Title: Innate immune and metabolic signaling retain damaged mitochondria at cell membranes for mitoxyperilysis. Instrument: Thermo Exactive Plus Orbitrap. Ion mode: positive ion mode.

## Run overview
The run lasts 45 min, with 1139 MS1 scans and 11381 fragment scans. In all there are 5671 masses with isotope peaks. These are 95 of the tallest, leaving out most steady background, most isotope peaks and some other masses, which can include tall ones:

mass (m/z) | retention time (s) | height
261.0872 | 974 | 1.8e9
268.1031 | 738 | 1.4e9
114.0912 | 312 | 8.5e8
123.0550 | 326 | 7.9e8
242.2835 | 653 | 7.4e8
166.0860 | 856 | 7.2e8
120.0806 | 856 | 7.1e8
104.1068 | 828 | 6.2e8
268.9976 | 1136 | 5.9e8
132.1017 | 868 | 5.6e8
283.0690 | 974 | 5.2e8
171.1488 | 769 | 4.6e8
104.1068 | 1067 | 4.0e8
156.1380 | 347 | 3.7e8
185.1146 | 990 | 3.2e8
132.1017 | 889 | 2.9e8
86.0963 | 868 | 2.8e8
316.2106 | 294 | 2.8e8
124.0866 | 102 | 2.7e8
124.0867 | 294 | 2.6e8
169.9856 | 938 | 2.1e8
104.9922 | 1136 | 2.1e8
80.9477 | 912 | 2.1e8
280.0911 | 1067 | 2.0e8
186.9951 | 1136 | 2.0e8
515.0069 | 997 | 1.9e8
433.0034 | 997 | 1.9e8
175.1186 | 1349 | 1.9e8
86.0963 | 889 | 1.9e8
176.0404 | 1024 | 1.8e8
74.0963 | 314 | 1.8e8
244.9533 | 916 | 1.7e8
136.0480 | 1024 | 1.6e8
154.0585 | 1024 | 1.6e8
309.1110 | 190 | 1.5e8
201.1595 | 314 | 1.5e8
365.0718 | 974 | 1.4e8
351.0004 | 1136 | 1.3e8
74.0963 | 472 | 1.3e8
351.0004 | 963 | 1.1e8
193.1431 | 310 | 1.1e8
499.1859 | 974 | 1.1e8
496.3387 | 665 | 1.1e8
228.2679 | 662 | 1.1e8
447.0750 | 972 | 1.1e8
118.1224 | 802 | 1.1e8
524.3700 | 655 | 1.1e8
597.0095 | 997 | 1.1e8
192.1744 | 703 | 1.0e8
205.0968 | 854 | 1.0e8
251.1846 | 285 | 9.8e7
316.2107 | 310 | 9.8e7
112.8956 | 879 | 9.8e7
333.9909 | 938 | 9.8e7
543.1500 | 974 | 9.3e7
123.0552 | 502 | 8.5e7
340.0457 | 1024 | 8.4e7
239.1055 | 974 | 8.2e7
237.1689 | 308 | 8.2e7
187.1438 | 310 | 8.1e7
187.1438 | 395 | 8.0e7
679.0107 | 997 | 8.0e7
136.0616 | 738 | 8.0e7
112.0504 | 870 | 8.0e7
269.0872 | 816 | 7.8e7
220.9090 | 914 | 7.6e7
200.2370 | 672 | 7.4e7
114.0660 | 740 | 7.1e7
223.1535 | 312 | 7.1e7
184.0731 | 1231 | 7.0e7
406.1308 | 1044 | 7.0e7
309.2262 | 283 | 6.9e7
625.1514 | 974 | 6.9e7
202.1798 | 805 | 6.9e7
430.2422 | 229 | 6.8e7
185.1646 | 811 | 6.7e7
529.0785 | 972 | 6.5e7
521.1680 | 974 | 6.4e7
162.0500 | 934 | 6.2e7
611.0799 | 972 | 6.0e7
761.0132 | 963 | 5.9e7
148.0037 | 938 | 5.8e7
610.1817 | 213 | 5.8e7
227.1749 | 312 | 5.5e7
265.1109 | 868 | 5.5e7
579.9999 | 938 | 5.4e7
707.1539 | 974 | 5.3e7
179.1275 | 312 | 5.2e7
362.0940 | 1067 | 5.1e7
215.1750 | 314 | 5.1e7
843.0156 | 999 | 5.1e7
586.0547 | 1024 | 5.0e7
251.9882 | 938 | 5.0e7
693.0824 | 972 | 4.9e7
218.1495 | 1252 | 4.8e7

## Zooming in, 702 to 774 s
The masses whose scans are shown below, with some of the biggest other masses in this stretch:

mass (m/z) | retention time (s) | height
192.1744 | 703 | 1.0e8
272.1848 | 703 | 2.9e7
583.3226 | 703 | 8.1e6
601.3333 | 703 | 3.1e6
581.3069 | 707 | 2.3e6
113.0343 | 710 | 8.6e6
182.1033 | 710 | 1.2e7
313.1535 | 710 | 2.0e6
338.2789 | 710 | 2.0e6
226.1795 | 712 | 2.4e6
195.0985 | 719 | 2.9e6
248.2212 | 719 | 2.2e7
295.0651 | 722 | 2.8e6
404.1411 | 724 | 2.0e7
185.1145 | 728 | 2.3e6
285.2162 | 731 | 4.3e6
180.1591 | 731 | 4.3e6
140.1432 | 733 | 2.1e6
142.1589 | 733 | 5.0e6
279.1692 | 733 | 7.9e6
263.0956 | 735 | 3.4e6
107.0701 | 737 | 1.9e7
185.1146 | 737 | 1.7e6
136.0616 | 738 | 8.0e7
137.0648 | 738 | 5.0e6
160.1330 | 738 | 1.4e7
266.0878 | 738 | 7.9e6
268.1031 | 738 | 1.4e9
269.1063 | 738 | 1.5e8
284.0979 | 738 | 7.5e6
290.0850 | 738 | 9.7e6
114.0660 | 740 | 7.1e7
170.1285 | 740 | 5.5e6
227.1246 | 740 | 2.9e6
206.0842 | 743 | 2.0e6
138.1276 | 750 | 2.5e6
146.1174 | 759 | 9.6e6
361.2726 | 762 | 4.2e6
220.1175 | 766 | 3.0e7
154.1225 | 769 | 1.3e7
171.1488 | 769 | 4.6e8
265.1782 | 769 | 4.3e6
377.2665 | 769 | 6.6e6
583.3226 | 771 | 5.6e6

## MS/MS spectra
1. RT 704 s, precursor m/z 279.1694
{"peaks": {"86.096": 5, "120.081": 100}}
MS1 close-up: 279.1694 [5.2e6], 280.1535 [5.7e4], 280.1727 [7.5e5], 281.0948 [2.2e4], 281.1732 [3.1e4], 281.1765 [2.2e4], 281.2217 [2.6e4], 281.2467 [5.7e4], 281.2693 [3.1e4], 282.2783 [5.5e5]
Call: [M+H]+ of C15H22N2O3; a weak lead is H-Phe-Leu-OH, CC(C)CC(NC(=O)C(N)Cc1ccccc1)C(=O)O or something close to it. Confidence 0.55. Likely class: Carboxylic acids and derivatives.
Assigned peaks:
120.081: C8H10N+
86.096: C5H12N+

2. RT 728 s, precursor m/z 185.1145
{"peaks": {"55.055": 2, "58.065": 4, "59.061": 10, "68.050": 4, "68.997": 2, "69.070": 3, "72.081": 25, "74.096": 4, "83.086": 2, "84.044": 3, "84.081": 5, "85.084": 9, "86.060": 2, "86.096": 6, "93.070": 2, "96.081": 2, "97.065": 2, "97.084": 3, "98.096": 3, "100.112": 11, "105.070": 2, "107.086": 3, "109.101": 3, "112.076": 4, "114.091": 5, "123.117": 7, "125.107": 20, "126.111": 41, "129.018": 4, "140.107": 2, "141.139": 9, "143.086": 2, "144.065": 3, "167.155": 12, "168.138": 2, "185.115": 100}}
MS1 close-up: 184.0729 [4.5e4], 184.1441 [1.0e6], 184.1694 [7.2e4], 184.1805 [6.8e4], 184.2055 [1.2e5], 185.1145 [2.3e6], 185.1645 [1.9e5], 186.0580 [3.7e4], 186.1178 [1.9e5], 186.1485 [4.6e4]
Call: Fragments with one fitting formula: 125.107 C7H13N2+, 114.091 C6H12NO+, 112.076 C6H10NO+, 74.096 C4H12N+.

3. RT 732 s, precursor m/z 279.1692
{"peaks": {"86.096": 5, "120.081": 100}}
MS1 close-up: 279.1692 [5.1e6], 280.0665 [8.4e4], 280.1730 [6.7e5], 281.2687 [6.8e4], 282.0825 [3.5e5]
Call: [M+H]+ of C15H22N2O3; a weak lead is H-Phe-Leu-OH, CC(C)CC(NC(=O)C(N)Cc1ccccc1)C(=O)O or something close to it. Confidence 0.55. Likely class: Carboxylic acids and derivatives.
Assigned peaks:
120.081: C8H10N+
86.096: C5H12N+

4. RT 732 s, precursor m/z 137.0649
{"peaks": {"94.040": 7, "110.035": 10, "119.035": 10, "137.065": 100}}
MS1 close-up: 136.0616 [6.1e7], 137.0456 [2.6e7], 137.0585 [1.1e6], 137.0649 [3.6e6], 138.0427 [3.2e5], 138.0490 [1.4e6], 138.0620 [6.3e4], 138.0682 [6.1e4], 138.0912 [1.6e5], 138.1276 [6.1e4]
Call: Ion formula C5H6N5+; adduct and structure open. The selected precursor is its M+1 isotope peak. Confidence 0.91. The spectrum may be mixed.

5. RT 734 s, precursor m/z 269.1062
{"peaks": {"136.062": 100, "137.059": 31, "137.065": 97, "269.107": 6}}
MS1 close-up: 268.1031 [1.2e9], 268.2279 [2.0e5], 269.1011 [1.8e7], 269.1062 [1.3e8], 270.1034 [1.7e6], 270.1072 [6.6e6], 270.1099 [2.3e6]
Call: [M+H]+ of C10H13N5O4; probably Adenosine, Nc1ncnc2c1ncn2C1OC(CO)C(O)C1O or a near isomer. The selected precursor is its M+1 isotope peak. Confidence 0.71.

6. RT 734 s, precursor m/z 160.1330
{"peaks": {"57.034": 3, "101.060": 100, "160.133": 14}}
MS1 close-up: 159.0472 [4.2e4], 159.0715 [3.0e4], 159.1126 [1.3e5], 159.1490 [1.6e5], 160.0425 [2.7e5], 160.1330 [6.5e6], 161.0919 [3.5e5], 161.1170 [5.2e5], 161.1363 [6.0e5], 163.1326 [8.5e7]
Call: Tentatively Propionylcholine, CCC(=O)OCC[N+](C)(C)C (C8H18NO2, [M]+). Confidence 0.62.
Candidates for C8H18NO2 [M]+, with the chance of each:
0.62 Propionylcholine, CCC(=O)OCC[N+](C)(C)C
0.38 not listed
Assigned peaks:
160.133: precursor
101.060: C5H9O2+

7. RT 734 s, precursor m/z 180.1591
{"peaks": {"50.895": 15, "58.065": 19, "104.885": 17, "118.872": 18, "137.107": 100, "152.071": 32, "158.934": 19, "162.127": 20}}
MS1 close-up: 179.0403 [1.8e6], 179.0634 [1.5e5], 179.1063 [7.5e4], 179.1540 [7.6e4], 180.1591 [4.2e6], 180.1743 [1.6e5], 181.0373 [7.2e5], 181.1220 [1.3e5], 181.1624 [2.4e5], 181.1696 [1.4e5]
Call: Unassigned.

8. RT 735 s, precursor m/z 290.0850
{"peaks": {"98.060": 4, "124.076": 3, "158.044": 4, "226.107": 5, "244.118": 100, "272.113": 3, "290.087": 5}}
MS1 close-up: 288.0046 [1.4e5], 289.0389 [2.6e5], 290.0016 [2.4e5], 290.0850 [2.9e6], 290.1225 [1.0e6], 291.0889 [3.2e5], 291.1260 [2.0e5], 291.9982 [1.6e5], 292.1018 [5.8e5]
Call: Ion formula C10H13N5NaO4+; adduct and structure open. Another ion of the same compound would help confirm this. Much of the strong signal is not assigned to this ion.

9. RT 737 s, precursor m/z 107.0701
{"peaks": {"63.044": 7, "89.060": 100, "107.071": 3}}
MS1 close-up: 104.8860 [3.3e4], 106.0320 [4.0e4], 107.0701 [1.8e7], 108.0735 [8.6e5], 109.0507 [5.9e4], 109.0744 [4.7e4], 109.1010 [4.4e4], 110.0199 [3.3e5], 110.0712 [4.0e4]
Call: [M+H]+ of C4H10O3; a weak lead is Diethylene glycol, OCCOCCO or something close to it. Confidence 0.52. Likely class: Organooxygen compounds.
Candidates for C4H10O3 [M+H]+, with the chance of each:
0.47 Diethylene glycol, OCCOCCO
0.53 not listed
Assigned peaks:
107.071: precursor
89.060: C4H9O2+
63.044: C2H7O2+

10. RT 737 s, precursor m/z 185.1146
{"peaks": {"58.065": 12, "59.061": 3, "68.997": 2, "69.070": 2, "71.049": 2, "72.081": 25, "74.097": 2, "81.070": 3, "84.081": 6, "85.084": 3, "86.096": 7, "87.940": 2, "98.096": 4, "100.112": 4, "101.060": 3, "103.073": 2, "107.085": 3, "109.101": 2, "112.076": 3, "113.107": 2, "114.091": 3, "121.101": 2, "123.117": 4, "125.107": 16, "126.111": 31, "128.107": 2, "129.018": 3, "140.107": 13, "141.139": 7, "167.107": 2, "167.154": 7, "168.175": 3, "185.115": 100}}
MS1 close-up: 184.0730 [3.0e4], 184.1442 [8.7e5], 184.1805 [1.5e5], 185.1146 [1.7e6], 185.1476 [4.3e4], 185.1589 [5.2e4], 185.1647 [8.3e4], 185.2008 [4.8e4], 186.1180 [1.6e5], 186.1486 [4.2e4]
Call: Fragments with one fitting formula: 140.107 C8H14NO+, 128.107 C7H14NO+, 125.107 C7H13N2+, 114.091 C6H12NO+, 113.107 C6H13N2+, 112.076 C6H10NO+, 74.097 C4H12N+.

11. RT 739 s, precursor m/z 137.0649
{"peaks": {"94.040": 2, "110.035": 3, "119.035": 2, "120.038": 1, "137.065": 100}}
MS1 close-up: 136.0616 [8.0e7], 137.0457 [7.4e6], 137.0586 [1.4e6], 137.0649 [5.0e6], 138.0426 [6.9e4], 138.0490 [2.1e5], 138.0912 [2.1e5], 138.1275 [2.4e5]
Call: Ion formula C5H6N5+; adduct and structure open. The selected precursor is its M+1 isotope peak. Confidence 0.98. The spectrum may be mixed.

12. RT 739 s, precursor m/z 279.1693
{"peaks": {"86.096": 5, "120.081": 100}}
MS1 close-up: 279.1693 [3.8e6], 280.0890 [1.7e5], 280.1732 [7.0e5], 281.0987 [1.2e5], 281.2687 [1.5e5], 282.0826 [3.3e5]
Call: [M+H]+ of C15H22N2O3; a weak lead is H-Phe-Leu-OH, CC(C)CC(NC(=O)C(N)Cc1ccccc1)C(=O)O or something close to it. Confidence 0.55. Likely class: Carboxylic acids and derivatives.
Assigned peaks:
120.081: C8H10N+
86.096: C5H12N+

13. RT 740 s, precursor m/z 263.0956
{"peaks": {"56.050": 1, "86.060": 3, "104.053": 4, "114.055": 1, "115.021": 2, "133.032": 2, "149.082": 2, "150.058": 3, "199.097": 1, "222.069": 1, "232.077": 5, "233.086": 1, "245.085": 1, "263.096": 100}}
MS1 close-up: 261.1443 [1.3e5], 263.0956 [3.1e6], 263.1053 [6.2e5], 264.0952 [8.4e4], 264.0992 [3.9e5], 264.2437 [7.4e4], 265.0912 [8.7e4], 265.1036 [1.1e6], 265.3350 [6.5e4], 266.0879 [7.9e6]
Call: Likely Thiochrome, CC1=C(CCO)SC2=Nc3nc(C)ncc3CN21 (C12H14N4OS, [M+H]+). Confidence 0.86. Likely class: Diazines.
Candidates for C12H14N4OS [M+H]+, with the chance of each:
0.86 Thiochrome, CC1=C(CCO)SC2=Nc3nc(C)ncc3CN21
0.14 not listed
Assigned peaks:
263.096: precursor
245.085: C12H13N4S+
233.086: C11H13N4S+
232.077: C11H12N4S+•
222.069: C10H12N3OS+
199.097: C11H11N4+
149.082: C7H9N4+
115.021: C5H7OS+
104.053: C4H10NS+
86.060: C4H8NO+
56.050: C3H6N+

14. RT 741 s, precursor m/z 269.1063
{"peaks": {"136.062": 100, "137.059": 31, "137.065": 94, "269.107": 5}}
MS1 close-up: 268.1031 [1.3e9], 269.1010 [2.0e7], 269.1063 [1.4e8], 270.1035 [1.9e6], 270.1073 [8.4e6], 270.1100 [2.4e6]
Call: Likely Adenosine, Nc1ncnc2c1ncn2C1OC(CO)C(O)C1O (C10H13N5O4, [M+H]+). Confidence 0.83. Likely class: Purine nucleosides. The selected precursor is its M+1 isotope peak.

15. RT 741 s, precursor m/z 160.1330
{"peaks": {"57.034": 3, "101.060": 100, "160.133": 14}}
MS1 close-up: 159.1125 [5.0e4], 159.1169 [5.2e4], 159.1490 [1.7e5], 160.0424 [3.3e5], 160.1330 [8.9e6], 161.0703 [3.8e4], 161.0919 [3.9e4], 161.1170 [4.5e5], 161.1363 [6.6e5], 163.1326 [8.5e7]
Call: Tentatively Propionylcholine, CCC(=O)OCC[N+](C)(C)C (C8H18NO2, [M]+). Confidence 0.62.
Candidates for C8H18NO2 [M]+, with the chance of each:
0.62 Propionylcholine, CCC(=O)OCC[N+](C)(C)C
0.38 not listed
Assigned peaks:
160.133: precursor
101.060: C5H9O2+

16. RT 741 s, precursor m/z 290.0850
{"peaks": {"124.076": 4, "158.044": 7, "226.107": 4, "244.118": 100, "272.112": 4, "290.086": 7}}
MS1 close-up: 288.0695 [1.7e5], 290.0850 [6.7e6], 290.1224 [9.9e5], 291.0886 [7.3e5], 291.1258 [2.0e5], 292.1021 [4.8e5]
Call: Ion formula C10H13N5NaO4+; adduct and structure open. Another ion of the same compound would help confirm this. Much of the strong signal is not assigned to this ion.

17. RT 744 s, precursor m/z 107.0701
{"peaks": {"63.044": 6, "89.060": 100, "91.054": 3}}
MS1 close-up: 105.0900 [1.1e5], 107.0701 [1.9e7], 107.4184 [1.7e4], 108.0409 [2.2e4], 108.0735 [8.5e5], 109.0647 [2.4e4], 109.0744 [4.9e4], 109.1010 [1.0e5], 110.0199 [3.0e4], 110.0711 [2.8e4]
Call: [M+H]+ of C4H10O3; a weak lead is Diethylene glycol, OCCOCCO or something close to it. Confidence 0.52. Likely class: Organooxygen compounds.
Candidates for C4H10O3 [M+H]+, with the chance of each:
0.47 Diethylene glycol, OCCOCCO
0.53 not listed
Assigned peaks:
89.060: C4H9O2+
63.044: C2H7O2+

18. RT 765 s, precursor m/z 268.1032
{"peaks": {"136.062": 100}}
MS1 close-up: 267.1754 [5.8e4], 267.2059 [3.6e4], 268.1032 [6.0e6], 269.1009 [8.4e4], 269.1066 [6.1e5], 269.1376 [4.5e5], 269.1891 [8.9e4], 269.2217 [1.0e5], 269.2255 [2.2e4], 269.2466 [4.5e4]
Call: Best structure, with high confidence: Adenosine, Nc1ncnc2c1ncn2C1OC(CO)C(O)C1O (C10H13N5O4, [M+H]+). Confidence 0.91. Likely class: Purine nucleosides.
Candidates for C10H13N5O4 [M+H]+, with the chance of each:
0.91 Adenosine, Nc1ncnc2c1ncn2C1OC(CO)C(O)C1O
0.09 not listed
Assigned peaks:
136.062: C5H6N5+ protonated adenine

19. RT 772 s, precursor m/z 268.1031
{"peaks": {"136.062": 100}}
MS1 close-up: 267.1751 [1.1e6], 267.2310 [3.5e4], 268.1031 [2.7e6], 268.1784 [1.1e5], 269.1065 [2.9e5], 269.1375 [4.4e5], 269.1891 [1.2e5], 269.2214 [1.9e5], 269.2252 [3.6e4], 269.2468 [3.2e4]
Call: Best structure, with high confidence: Adenosine, Nc1ncnc2c1ncn2C1OC(CO)C(O)C1O (C10H13N5O4, [M+H]+). Confidence 0.91. Likely class: Purine nucleosides.
Candidates for C10H13N5O4 [M+H]+, with the chance of each:
0.91 Adenosine, Nc1ncnc2c1ncn2C1OC(CO)C(O)C1O
0.09 not listed
Assigned peaks:
136.062: C5H6N5+ protonated adenine

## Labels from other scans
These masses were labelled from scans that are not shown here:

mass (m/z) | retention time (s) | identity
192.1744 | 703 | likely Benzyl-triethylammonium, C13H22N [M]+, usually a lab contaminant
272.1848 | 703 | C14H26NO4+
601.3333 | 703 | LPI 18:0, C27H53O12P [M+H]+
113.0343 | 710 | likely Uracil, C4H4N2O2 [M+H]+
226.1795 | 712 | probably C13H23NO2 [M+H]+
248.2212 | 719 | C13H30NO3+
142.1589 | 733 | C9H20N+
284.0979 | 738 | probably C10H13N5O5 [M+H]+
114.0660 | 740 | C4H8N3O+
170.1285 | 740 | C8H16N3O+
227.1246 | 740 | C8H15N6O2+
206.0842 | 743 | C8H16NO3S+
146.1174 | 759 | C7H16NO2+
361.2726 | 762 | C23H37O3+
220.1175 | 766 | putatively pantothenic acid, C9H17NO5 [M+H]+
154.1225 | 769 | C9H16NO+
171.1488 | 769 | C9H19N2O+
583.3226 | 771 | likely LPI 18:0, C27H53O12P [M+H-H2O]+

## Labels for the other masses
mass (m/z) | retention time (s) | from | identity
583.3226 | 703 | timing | probably [M+H-H2O]+ of the molecule that gives 601.3333 (LPI 18:0)
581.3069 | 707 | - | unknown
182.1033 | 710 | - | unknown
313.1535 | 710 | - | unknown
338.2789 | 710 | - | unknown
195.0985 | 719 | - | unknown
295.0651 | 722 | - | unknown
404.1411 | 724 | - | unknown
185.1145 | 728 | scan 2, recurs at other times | unknown (perhaps background, or a peak's tail)
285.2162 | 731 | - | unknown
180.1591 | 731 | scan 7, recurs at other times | unknown (perhaps background, or a peak's tail)
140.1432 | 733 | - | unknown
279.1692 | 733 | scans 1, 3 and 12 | tentatively H-Phe-Leu-OH or an isomer, C15H22N2O3 [M+H]+
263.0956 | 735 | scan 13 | likely Thiochrome, C12H14N4OS [M+H]+
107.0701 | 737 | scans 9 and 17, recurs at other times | tentatively Diethylene glycol or an isomer, C4H10O3 [M+H]+, usually a lab contaminant (perhaps background, or a peak's tail)
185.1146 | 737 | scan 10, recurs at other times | unknown (perhaps background, or a peak's tail)
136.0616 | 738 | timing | probably an in-source fragment of the molecule that gives 268.1031 (Adenosine)
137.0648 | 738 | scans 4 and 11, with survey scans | probably an isotope peak of 136.0616
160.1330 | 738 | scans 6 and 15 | tentatively Propionylcholine, C8H18NO2 [M]+
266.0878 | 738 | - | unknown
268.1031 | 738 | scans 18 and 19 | Adenosine, C10H13N5O4 [M+H]+
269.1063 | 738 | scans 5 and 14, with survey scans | probably an isotope peak of 268.1031
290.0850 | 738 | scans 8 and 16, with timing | probably [M+Na]+ of the molecule that gives 268.1031 (Adenosine)
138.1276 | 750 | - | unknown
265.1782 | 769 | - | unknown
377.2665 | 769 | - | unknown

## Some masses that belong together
- At 703 s, 2 masses probably come from one molecule, LPI 18:0 (C27H53O12P): 601.3333 [M+H]+ and 583.3226 [M+H-H2O]+.
- At 738 s, 3 masses probably come from one molecule, Adenosine (C10H13N5O4): 268.1031 [M+H]+, 290.0850 [M+Na]+ and 136.0616 fragment.